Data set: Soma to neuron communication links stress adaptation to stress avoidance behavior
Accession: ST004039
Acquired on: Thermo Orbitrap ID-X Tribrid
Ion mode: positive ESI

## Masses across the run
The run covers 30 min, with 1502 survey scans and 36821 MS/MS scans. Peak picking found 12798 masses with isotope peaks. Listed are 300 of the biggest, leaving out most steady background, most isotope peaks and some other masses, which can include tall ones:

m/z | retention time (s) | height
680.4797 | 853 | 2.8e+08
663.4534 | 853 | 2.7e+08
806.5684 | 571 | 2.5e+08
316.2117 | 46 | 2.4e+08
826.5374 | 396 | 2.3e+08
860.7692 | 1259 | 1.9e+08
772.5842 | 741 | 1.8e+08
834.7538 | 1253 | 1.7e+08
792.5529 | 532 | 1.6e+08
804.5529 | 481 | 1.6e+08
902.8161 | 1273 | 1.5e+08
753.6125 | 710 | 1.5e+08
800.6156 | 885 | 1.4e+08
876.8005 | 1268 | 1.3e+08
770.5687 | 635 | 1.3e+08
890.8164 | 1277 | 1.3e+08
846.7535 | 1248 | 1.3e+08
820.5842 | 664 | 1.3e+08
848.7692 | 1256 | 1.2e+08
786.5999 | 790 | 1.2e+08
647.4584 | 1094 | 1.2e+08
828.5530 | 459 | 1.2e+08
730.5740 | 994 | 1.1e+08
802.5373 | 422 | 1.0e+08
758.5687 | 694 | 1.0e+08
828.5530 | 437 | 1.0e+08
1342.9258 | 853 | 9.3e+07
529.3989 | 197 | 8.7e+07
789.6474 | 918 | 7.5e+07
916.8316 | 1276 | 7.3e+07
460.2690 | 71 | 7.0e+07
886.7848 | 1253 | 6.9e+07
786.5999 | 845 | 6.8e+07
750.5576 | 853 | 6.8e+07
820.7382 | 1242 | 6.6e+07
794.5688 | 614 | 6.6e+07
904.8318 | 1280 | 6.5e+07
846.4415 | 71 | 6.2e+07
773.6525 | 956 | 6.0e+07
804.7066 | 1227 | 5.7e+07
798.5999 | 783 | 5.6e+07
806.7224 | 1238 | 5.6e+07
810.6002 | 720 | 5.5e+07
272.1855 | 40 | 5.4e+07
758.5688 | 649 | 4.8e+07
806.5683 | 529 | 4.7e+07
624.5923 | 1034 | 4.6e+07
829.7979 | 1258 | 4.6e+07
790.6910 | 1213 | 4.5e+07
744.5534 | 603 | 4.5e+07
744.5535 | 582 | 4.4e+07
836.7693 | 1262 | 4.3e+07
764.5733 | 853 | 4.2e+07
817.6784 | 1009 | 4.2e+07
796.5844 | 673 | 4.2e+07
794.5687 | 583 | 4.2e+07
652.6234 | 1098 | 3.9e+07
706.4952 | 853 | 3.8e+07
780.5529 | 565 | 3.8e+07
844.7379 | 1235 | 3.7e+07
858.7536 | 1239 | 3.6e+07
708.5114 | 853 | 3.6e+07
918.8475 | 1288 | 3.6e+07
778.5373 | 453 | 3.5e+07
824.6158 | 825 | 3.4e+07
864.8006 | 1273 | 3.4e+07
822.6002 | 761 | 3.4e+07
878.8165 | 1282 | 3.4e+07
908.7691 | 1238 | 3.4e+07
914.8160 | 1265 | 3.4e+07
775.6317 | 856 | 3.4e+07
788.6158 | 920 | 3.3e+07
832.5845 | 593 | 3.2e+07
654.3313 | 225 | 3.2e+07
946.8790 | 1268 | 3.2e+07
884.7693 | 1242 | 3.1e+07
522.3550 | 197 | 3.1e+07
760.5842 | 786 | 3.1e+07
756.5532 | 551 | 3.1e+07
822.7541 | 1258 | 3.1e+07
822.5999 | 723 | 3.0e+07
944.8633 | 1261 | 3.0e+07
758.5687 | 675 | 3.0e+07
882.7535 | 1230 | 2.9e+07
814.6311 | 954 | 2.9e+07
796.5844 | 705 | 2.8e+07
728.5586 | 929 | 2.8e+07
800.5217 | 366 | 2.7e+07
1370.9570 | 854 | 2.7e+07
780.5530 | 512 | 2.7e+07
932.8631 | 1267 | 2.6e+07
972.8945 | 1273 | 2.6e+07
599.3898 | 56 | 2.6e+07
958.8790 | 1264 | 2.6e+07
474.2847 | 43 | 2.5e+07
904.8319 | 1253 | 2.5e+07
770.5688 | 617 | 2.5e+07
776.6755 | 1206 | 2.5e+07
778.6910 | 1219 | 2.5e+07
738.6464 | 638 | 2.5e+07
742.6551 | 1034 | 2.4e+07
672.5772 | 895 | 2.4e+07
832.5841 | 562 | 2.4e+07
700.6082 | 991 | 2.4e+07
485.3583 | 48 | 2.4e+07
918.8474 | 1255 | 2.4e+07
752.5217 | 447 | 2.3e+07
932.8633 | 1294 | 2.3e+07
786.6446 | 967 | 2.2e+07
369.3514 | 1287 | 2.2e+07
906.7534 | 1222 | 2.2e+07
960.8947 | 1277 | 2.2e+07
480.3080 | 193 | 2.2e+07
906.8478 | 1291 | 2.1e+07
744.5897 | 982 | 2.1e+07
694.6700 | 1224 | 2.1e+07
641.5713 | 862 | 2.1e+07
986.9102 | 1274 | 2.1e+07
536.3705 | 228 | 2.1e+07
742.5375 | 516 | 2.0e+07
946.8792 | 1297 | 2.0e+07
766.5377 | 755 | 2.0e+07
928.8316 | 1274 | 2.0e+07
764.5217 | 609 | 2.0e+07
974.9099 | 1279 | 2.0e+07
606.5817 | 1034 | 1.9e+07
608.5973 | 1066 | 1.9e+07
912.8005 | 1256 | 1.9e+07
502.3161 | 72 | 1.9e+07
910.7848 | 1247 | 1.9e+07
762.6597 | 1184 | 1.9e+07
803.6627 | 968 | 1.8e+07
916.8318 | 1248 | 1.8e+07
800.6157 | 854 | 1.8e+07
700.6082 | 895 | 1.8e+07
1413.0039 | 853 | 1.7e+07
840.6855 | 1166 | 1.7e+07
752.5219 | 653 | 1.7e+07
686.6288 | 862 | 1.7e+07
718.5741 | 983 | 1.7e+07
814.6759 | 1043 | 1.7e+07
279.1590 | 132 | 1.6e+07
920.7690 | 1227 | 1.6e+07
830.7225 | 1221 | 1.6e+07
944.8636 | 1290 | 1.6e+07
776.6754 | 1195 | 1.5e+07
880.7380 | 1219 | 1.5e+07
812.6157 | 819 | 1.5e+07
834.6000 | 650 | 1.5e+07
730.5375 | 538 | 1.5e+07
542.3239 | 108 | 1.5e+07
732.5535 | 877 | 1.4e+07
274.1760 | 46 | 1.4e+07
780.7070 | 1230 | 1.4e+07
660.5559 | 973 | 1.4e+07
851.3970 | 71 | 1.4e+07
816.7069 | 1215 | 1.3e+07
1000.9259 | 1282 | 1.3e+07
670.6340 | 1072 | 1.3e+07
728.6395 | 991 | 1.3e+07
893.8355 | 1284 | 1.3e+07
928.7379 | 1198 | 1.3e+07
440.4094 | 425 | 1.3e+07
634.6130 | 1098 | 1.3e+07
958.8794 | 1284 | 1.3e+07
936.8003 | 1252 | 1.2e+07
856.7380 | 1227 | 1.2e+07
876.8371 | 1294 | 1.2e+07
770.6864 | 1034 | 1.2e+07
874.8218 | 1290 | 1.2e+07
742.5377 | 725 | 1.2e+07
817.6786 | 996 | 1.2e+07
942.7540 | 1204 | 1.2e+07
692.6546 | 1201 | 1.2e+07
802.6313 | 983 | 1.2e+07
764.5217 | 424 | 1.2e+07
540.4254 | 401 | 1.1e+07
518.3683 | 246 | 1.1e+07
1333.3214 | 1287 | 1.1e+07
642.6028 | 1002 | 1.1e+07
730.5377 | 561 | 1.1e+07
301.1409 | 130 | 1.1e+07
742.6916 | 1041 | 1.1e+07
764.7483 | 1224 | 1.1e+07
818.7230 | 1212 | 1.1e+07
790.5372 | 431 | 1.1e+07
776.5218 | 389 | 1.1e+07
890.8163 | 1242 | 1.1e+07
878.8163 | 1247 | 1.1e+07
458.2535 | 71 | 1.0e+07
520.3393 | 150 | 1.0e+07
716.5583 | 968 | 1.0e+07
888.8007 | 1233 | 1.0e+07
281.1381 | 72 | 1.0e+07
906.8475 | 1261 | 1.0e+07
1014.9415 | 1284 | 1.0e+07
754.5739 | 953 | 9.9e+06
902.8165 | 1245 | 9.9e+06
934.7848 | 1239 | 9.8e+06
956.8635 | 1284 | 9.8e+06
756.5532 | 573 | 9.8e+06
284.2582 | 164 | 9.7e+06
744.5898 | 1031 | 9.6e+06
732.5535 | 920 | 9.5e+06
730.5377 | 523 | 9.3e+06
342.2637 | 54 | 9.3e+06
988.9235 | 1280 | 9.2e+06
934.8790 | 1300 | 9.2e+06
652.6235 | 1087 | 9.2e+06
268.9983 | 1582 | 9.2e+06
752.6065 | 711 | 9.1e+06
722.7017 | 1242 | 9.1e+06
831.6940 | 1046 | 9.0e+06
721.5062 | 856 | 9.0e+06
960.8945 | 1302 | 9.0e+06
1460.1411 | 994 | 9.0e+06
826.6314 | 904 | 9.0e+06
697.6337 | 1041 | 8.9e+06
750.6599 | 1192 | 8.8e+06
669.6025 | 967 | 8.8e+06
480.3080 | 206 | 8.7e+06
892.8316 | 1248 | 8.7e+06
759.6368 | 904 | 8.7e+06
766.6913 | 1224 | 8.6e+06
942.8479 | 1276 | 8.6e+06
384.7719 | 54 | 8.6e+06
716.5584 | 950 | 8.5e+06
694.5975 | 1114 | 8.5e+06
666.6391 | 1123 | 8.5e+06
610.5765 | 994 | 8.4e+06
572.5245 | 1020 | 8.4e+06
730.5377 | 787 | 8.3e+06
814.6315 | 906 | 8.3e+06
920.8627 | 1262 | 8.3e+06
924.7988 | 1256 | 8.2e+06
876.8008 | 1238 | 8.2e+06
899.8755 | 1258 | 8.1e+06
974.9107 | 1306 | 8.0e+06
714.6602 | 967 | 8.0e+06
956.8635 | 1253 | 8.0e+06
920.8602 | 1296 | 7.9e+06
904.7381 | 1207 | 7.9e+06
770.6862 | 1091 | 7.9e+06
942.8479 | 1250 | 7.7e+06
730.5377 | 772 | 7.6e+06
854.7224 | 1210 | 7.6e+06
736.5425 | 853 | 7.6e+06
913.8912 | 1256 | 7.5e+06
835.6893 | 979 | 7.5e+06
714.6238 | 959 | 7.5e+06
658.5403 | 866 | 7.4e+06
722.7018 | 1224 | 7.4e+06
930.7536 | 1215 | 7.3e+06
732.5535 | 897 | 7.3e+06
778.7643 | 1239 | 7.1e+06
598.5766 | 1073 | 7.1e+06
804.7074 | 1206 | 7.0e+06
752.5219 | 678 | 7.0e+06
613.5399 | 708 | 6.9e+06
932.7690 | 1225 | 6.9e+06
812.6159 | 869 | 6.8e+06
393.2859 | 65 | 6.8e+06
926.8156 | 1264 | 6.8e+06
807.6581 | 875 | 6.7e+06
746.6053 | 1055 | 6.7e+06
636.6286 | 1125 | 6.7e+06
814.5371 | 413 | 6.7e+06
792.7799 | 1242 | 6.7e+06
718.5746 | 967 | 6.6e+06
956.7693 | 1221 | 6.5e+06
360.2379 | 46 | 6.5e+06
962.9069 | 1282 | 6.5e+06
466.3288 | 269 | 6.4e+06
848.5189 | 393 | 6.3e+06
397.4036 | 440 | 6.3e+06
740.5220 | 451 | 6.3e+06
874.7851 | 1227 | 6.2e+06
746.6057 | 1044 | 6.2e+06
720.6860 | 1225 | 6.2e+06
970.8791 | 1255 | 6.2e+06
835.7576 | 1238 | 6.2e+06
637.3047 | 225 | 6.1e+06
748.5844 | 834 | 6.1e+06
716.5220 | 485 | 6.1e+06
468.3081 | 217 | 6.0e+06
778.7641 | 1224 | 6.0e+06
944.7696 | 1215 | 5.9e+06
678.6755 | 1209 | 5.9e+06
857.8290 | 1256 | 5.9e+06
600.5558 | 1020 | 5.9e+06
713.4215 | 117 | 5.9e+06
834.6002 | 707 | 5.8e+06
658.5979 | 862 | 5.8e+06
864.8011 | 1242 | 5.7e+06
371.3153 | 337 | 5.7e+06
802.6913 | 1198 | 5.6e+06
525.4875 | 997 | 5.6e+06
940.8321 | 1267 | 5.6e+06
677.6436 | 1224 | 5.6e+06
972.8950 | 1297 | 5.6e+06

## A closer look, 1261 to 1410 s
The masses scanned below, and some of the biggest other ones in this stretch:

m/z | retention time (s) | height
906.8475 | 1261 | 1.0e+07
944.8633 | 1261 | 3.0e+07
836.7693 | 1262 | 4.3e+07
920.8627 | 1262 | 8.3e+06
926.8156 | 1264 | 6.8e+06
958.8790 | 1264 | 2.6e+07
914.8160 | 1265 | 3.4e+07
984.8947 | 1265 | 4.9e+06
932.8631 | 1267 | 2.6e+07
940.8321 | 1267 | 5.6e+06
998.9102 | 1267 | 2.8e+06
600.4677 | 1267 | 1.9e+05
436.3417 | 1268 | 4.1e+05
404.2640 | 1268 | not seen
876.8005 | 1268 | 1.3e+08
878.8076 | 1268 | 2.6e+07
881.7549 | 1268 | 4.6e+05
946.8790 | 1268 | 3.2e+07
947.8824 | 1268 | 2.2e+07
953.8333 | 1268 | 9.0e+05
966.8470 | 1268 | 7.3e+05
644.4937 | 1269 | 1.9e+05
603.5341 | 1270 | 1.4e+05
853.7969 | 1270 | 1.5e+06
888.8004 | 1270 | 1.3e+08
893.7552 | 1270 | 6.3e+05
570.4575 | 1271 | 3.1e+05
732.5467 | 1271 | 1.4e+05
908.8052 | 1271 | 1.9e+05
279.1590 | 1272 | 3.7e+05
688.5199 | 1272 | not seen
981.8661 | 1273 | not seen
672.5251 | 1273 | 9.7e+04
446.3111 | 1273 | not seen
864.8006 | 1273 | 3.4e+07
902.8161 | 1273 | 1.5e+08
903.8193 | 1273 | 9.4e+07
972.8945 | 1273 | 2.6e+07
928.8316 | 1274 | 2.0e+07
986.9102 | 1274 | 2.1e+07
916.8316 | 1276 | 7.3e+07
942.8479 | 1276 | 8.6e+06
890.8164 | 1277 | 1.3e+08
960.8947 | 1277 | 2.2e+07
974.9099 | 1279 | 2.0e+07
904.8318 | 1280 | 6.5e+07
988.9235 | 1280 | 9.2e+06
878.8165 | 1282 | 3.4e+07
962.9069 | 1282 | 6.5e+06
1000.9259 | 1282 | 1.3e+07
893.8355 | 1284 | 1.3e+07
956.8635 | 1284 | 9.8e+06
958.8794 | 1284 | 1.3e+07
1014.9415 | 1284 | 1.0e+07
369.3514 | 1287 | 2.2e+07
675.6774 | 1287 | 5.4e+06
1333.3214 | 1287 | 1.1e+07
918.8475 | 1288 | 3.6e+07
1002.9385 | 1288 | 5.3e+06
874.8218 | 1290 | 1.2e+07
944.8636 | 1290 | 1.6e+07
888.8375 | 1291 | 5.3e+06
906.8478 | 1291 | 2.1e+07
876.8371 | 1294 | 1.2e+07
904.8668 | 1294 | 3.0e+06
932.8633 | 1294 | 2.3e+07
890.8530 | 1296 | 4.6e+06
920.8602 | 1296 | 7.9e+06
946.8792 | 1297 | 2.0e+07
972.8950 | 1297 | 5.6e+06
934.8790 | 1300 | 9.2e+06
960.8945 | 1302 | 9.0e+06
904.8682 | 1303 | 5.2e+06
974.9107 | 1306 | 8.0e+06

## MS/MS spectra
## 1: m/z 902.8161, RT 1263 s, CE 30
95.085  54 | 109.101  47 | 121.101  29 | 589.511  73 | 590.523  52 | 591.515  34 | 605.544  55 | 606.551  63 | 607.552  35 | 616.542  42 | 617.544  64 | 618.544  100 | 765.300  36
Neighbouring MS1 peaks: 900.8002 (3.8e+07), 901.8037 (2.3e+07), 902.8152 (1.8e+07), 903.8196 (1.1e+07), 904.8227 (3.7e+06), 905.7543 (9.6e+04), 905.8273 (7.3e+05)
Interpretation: Composition C57H108NO6+; not identified further.

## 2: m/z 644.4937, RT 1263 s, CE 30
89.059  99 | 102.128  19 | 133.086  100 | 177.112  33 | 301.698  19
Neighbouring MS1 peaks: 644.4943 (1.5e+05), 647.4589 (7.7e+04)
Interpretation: [M+NH4]+ of C32H66O11; a weak lead is CCCCCCCCCCCCOCCOCCOCCOCCOCCOCCOCCOCCOCCOCCO or something close to it.
Peaks:
- m/z 89.059 C4H9O2+
- m/z 133.086 C6H13O3+
- m/z 177.112 C8H17O4+

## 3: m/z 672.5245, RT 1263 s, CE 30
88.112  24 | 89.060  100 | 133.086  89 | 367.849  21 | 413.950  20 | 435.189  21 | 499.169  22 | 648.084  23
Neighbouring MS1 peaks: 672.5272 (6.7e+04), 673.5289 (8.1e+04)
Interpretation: Fragments with one fitting formula: 133.086 C6H13O3+, 89.060 C4H9O2+, 88.112 C5H14N+. Possible markers: 133.086 (polyethylene glycol unit), 89.060 (polyethylene glycol unit). No formula scored well. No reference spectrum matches.

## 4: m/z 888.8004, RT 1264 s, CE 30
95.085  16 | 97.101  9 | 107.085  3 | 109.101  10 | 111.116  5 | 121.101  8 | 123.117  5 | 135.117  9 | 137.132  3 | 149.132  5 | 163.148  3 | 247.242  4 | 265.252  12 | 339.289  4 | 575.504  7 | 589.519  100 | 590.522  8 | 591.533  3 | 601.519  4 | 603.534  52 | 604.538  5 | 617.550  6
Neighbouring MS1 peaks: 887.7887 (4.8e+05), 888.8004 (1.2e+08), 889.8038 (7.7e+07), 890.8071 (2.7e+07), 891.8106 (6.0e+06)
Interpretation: [M+NH4]+ of TG 53:3, C56H102O6 (rule-based lipid annotation).
Peaks:
- m/z 95.085 C7H11+
- m/z 97.101 C7H13+
- m/z 109.101 C8H13+
- m/z 111.116 C8H15+
- m/z 121.101 C9H13+
- m/z 123.117 C9H15+
- m/z 135.117 C10H15+
- m/z 149.132 C11H17+
- m/z 265.252 C18H33O+
- m/z 575.504 C37H67O4+
- m/z 589.519 C38H69O4+
- m/z 603.534 C39H71O4+
- m/z 617.550 C40H73O4+

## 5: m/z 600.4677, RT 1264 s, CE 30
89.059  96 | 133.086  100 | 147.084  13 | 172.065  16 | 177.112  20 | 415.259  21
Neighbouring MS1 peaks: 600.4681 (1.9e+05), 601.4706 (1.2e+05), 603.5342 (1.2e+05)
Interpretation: [M+NH4]+ of C30H62O10; probably Polidocanol, CCCCCCCCCCCCOCCOCCOCCOCCOCCOCCOCCOCCOCCO or a near isomer.
Peaks:
- m/z 89.059 C4H9O2+
- m/z 133.086 C6H13O3+
- m/z 177.112 C8H17O4+

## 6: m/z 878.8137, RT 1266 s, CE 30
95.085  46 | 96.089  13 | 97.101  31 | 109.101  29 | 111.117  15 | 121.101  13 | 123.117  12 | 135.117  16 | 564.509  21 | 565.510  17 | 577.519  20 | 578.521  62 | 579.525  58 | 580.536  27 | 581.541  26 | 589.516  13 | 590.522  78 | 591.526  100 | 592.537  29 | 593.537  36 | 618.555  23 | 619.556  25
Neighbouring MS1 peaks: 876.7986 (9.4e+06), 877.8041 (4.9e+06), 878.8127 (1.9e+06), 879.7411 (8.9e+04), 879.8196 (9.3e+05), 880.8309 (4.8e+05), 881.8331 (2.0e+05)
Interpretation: Tentative composition C55H108NO6+. A better scan would help confirm this.

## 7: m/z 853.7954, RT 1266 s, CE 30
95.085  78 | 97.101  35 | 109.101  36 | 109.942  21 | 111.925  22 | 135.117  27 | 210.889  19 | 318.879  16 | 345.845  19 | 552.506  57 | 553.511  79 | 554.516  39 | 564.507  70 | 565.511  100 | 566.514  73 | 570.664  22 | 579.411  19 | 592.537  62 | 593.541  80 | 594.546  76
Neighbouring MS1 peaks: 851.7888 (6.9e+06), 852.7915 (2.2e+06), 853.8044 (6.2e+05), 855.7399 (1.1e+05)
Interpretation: Tentative composition C52H105N2O6+. This ion alone may not settle the call.

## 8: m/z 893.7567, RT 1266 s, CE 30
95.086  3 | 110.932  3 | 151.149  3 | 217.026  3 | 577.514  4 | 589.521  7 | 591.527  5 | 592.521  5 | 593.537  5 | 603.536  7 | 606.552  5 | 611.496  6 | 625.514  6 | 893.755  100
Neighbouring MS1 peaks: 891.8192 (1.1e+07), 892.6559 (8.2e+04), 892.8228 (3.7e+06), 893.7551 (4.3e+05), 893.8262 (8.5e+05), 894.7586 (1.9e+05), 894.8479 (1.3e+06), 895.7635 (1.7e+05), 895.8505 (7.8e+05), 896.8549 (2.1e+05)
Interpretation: Elutes with scan 4, and together they fit one molecule, C56H102O6, as [M+NH4]+ there and [M+Na]+ here. So this ion is probably C56H102NaO6+.

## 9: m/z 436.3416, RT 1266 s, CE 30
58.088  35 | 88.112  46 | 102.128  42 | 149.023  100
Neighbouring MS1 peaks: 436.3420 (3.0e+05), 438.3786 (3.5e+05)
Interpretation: Tentative composition C26H46NO4+.
Peaks:
- m/z 149.023 C8H5O3+

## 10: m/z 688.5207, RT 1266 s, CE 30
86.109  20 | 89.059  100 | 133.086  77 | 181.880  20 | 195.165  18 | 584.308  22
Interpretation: Tentative composition C34H74NO12+.
Structure candidates for C34H70O12 [M+NH4]+, most likely first:
- CCCCCCCCCCCCOCCOCCOCCOCCOCCOCCOCCOCCOCCOCCOCCO: 0.16
- not listed: 0.84
Peaks:
- m/z 89.059 C4H9O2+
- m/z 133.086 C6H13O3+

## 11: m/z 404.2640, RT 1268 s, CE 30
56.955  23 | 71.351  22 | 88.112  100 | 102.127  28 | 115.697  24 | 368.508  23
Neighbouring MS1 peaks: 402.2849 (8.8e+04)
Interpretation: Tentative composition C20H38NO7+. A better scan would help confirm this.
Peaks:
- m/z 88.112 C5H14N+
- m/z 102.127 C6H16N+

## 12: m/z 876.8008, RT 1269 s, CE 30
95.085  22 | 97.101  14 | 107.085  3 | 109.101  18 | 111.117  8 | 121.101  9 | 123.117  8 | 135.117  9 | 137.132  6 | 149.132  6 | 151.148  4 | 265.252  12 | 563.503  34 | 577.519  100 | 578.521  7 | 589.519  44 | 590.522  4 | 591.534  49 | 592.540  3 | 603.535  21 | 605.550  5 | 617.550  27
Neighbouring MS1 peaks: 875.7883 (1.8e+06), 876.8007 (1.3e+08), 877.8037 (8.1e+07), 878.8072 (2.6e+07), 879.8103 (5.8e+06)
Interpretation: Lipid: TG 52:2 (C55H102O6, [M+NH4]+).
Peaks:
- m/z 95.085 C7H11+
- m/z 97.101 C7H13+
- m/z 109.101 C8H13+
- m/z 111.117 C8H15+
- m/z 121.101 C9H13+
- m/z 123.117 C9H15+
- m/z 135.117 C10H15+
- m/z 137.132 C10H17+
- m/z 149.132 C11H17+
- m/z 265.252 C18H33O+
- m/z 563.503 C36H67O4+
- m/z 577.519 C37H69O4+
- m/z 589.519 C38H69O4+
- m/z 591.534 C38H71O4+
- m/z 603.535 C39H71O4+
- m/z 605.550 C39H73O4+
- m/z 617.550 C40H73O4+

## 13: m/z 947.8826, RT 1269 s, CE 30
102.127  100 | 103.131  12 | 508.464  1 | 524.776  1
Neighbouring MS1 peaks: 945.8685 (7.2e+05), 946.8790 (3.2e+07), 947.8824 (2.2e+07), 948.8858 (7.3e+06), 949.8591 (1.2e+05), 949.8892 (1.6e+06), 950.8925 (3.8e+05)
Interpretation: Tentative composition C60H116NO6+. The selected precursor is its M+1 isotope peak.

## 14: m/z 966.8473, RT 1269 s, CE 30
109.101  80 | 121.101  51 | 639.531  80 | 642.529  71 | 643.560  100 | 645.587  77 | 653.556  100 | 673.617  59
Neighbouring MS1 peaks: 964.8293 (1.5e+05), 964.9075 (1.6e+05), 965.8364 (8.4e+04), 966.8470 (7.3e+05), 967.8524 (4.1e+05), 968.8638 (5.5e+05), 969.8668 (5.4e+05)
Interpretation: Tentative composition C62H112NO6+.

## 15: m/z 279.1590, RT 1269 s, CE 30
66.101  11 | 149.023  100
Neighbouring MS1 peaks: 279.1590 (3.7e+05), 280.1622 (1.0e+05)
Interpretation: Likely formula C16H22O4 ([M+H]+, ion C16H23O4+). Likely class: Benzene and substituted derivatives. A better scan would help confirm this.
Structure candidates for C16H22O4 [M+H]+, most likely first:
- Dibutyl phthalate, CCCCOC(=O)c1ccccc1C(=O)OCCCC: 0.23
- Diisobutyl phthalate, CC(C)COC(=O)c1ccccc1C(=O)OCC(C)C: 0.05
- Octyl hydrogen phthalate, CCCCCCCCOC(=O)c1ccccc1C(=O)O: 0.05
- not listed: 0.67
Peaks:
- m/z 149.023 C8H5O3+ (C8H18O lost)

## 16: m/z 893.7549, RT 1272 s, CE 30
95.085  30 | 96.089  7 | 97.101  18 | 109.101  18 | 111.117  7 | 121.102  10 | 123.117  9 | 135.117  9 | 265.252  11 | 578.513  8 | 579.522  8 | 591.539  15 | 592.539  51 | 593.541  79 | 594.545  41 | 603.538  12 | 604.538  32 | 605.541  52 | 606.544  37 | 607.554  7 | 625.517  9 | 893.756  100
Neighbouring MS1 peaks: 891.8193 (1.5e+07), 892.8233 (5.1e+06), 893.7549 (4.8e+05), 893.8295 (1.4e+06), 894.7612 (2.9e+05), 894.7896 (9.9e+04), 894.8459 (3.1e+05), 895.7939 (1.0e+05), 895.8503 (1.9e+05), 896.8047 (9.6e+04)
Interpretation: Comes out with scan 4, and together they fit one molecule, C56H102O6, as [M+NH4]+ there and [M+Na]+ here. That would make the ion C56H102NaO6+.

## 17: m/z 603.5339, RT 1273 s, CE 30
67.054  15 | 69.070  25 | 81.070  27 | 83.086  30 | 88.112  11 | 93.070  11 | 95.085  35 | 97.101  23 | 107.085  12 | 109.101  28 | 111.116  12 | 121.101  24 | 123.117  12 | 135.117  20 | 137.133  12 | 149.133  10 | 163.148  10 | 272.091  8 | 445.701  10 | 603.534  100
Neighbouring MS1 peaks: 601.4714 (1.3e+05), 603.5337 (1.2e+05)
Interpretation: Comes out with scan 4, whose fragments include this mass, so it may be a piece formed before the scan. Going by this scan only: Likely formula C39H72O5 ([M+H-H2O]+, ion C39H71O4+). Likely class: Glycerolipids.
Peaks:
- m/z 67.054 C5H7+
- m/z 69.070 C5H9+
- m/z 81.070 C6H9+
- m/z 83.086 C6H11+
- m/z 93.070 C7H9+
- m/z 95.085 C7H11+
- m/z 97.101 C7H13+
- m/z 107.085 C8H11+
- m/z 109.101 C8H13+
- m/z 111.116 C8H15+
- m/z 121.101 C9H13+
- m/z 123.117 C9H15+
- m/z 135.117 C10H15+
- m/z 137.133 C10H17+
- m/z 149.133 C11H17+
- m/z 163.148 C12H19+
- m/z 603.534 precursor

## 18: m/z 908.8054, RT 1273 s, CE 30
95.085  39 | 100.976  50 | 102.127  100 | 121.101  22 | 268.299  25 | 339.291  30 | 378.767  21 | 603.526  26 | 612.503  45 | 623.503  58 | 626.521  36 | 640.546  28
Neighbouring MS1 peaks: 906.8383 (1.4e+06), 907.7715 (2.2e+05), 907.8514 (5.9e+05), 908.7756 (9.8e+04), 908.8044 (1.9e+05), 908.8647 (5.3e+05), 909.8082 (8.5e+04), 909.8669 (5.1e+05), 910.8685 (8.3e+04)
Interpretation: Tentative composition C59H106NO5+. This ion alone may not settle the call. The spectrum may be mixed.
Peaks:
- m/z 95.085 C7H11+
- m/z 102.127 C6H16N+
- m/z 121.101 C9H13+
- m/z 268.299 C18H38N+
- m/z 339.291 C24H37N+•
- m/z 623.503 C41H67O4+

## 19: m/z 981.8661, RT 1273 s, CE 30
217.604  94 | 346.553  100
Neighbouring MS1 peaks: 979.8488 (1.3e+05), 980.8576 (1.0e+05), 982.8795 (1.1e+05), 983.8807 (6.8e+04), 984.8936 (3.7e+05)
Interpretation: Tentative composition C63H114NO6+. The selected precursor is its M+1 isotope peak.

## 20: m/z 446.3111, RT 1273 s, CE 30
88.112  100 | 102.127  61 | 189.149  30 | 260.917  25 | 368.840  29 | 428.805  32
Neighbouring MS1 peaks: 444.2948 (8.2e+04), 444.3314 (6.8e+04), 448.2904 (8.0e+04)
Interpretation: Fragments with one fitting formula: 102.127 C6H16N+, 88.112 C5H14N+. No formula scored well. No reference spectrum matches.

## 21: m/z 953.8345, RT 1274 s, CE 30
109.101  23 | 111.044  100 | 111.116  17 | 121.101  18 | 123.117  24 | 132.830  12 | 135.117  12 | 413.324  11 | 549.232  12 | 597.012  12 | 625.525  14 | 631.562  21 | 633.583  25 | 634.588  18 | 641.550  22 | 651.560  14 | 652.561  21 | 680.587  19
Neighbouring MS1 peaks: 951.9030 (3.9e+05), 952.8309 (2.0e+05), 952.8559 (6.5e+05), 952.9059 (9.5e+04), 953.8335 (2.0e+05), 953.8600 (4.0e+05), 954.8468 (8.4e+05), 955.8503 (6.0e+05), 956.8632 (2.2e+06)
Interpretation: Tentative composition C61H110NO6+. The selected precursor is its M+1 isotope peak. The spectrum may be mixed.

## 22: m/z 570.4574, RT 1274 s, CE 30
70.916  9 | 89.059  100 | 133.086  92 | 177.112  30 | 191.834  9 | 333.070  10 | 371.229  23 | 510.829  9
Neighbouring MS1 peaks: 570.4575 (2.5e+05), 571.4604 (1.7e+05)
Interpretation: Likely formula C29H60O9 ([M+NH4]+, ion C29H64NO9+). Likely class: Organooxygen compounds.
Structure candidates for C29H60O9 [M+NH4]+, most likely first:
- CCCCCCCCCCCC(C)OCCOCCOCCOCCOCCOCCOCCOCCO: 0.26
- CCCCCCCCCCCCCOCCOCCOCCOCCOCCOCCOCCOCCO: 0.14
- CCCCCCCCCCC(CC)OCCOCCOCCOCCOCCOCCOCCOCCO (in silico): 0.04
- CCCCCCC(CCCCCC)OCCOCCOCCOCCOCCOCCOCCOCCO (in silico): 0.03
- not listed: 0.53
Peaks:
- m/z 89.059 C4H9O2+
- m/z 133.086 C6H13O3+
- m/z 177.112 C8H17O4+

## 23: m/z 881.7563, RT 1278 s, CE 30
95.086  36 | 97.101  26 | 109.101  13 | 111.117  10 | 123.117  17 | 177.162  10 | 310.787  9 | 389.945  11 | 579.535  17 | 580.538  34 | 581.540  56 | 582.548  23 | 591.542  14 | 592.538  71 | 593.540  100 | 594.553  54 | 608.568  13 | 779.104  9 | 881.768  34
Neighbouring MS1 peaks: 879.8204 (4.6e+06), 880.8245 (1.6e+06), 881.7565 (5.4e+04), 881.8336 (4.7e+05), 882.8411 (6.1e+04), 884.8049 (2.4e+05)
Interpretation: Comes out with scan 12, and together they fit one molecule, C55H102O6, as [M+NH4]+ there and [M+Na]+ here. That would make the ion C55H102NaO6+.

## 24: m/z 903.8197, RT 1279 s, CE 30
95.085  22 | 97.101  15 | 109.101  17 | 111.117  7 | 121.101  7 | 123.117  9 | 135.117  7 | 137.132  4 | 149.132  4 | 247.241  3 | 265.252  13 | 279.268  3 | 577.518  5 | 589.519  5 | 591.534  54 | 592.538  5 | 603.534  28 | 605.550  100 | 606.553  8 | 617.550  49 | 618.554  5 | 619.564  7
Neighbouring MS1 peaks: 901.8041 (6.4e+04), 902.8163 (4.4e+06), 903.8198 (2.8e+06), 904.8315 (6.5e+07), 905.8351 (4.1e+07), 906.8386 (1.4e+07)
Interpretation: Tentative composition C57H108NO6+.

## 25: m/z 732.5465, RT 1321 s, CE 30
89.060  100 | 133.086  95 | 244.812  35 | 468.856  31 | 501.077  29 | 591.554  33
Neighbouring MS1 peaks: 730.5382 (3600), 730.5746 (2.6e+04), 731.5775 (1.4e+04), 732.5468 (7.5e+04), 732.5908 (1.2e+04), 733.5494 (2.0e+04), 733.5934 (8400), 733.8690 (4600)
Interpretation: [M+NH4]+ of C36H74O13; a weak lead is CCCCCCCCCCCCOCCOCCOCCOCCOCCOCCOCCOCCOCCOCCOCCOCCO or something close to it. Likely class: Organooxygen compounds.
Structure candidates for C36H74O13 [M+NH4]+, most likely first:
- CCCCCCCCCCCCOCCOCCOCCOCCOCCOCCOCCOCCOCCOCCOCCOCCO: 0.23
- not listed: 0.77
Peaks:
- m/z 89.060 C4H9O2+
- m/z 133.086 C6H13O3+

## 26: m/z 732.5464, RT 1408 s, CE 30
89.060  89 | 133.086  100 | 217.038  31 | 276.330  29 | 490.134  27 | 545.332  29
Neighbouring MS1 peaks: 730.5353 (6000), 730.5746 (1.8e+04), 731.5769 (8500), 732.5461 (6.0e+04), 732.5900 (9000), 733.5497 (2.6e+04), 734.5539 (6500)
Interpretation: Likely formula C36H74O13 ([M+NH4]+, ion C36H78NO13+).
Structure candidates for C36H74O13 [M+NH4]+, most likely first:
- CCCCCCCCCCCCOCCOCCOCCOCCOCCOCCOCCOCCOCCOCCOCCOCCO: 0.25
- not listed: 0.75
Peaks:
- m/z 89.060 C4H9O2+
- m/z 133.086 C6H13O3+

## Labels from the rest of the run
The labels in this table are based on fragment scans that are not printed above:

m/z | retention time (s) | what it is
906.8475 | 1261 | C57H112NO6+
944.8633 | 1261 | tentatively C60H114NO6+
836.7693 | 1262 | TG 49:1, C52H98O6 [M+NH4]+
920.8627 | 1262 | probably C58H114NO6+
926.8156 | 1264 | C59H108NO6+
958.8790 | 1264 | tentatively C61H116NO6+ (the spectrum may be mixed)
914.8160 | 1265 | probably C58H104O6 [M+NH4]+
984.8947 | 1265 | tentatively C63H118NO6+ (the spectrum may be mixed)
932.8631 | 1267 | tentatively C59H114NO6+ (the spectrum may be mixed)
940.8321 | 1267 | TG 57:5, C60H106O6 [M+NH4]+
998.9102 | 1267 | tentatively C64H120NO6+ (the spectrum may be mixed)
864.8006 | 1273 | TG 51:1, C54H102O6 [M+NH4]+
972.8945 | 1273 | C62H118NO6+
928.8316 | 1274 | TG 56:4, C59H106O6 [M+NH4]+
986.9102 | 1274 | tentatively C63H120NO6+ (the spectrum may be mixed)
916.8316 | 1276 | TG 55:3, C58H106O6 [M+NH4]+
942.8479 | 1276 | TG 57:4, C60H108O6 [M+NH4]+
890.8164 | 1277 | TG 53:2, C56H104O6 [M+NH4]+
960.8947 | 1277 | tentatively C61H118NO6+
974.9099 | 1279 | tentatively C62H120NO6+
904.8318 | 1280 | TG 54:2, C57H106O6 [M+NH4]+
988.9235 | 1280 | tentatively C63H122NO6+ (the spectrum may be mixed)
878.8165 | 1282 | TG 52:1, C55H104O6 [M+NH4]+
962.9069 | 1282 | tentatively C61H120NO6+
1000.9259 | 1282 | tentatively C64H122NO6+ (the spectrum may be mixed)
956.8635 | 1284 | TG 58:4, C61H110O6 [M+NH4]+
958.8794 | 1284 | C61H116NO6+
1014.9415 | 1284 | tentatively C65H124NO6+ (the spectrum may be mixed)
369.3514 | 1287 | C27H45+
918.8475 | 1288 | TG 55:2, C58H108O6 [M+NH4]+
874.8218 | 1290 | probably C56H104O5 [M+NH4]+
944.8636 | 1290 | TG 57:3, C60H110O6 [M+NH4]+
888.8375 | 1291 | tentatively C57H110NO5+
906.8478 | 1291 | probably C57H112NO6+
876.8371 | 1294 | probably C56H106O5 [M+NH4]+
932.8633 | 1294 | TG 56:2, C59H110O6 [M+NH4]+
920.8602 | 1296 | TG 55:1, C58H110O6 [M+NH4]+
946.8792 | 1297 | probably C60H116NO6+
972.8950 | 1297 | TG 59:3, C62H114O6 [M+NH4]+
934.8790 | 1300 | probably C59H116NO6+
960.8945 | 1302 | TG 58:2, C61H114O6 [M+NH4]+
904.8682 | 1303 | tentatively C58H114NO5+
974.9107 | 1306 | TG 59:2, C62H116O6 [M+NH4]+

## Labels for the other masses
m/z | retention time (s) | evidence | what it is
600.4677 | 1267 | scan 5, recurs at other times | likely Polidocanol or an isomer, C30H62O10 [M+NH4]+, usually a lab contaminant (perhaps background, or a peak's tail)
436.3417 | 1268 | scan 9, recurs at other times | tentatively C26H46NO4+ (perhaps background, or a peak's tail)
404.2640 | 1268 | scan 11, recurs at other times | tentatively C20H38NO7+ (not in the survey scan, so doubtful) (perhaps background, or a peak's tail)
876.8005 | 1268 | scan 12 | TG 52:2, C55H102O6 [M+NH4]+
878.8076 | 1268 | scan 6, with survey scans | probably an isotope peak of 876.8005, and not the ion that its scan alone suggests
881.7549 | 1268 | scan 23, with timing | probably [M+Na]+ of the molecule that gives 876.8005 (TG 52:2)
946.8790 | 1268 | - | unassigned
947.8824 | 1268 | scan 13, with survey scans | probably an isotope peak of 946.8790
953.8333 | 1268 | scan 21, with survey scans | probably an isotope peak of 952.8304
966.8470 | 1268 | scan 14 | tentatively C62H112NO6+
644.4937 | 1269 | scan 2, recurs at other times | tentatively CCCCCCCCCCCCOCCOCCOCCOCCOCCOCCOCCOCCOCCOCCO or an isomer, C32H66O11 [M+NH4]+, usually a lab contaminant (perhaps background, or a peak's tail)
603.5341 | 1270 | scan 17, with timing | C39H71O4+, probably an in-source fragment of the molecule that gives 888.8004 (TG 53:3)
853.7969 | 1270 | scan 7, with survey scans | probably an isotope peak of 850.7852, and not the ion that its scan alone suggests
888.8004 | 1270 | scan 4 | TG 53:3, C56H102O6 [M+NH4]+
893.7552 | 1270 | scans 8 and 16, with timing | probably [M+Na]+ of the molecule that gives 888.8004 (TG 53:3)
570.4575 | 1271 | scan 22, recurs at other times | probably C29H60O9 [M+NH4]+ (perhaps background, or a peak's tail)
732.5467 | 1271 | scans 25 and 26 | tentatively CCCCCCCCCCCCOCCOCCOCCOCCOCCOCCOCCOCCOCCOCCOCCOCCO or an isomer, C36H74O13 [M+NH4]+, usually a lab contaminant
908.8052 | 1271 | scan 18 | tentatively C59H106NO5+ (the spectrum may be mixed)
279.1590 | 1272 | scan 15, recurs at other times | probably C16H22O4 [M+H]+ (perhaps background, or a peak's tail)
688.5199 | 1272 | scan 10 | tentatively C34H74NO12+ (not in the survey scan, so doubtful)
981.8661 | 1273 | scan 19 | perhaps an isotope peak of C63H114NO6+ (not in the survey scan, so doubtful)
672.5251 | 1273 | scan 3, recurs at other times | unassigned (perhaps background, or a peak's tail)
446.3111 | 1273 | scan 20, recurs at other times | unassigned (perhaps background, or a peak's tail)
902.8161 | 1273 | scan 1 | probably C57H108NO6+
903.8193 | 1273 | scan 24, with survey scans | probably an isotope peak of 902.8161
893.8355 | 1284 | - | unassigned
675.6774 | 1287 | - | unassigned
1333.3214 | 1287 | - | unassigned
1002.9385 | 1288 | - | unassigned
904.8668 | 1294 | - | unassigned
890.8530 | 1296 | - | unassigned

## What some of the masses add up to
- At 1268 s, 2 masses probably come from one molecule, TG 52:2 (C55H102O6): 876.8005 [M+NH4]+ and 881.7549 [M+Na]+.
- At 1270 s, 3 masses probably come from one molecule, TG 53:3 (C56H102O6): 888.8004 [M+NH4]+, 893.7552 [M+Na]+ and 603.5341 fragment.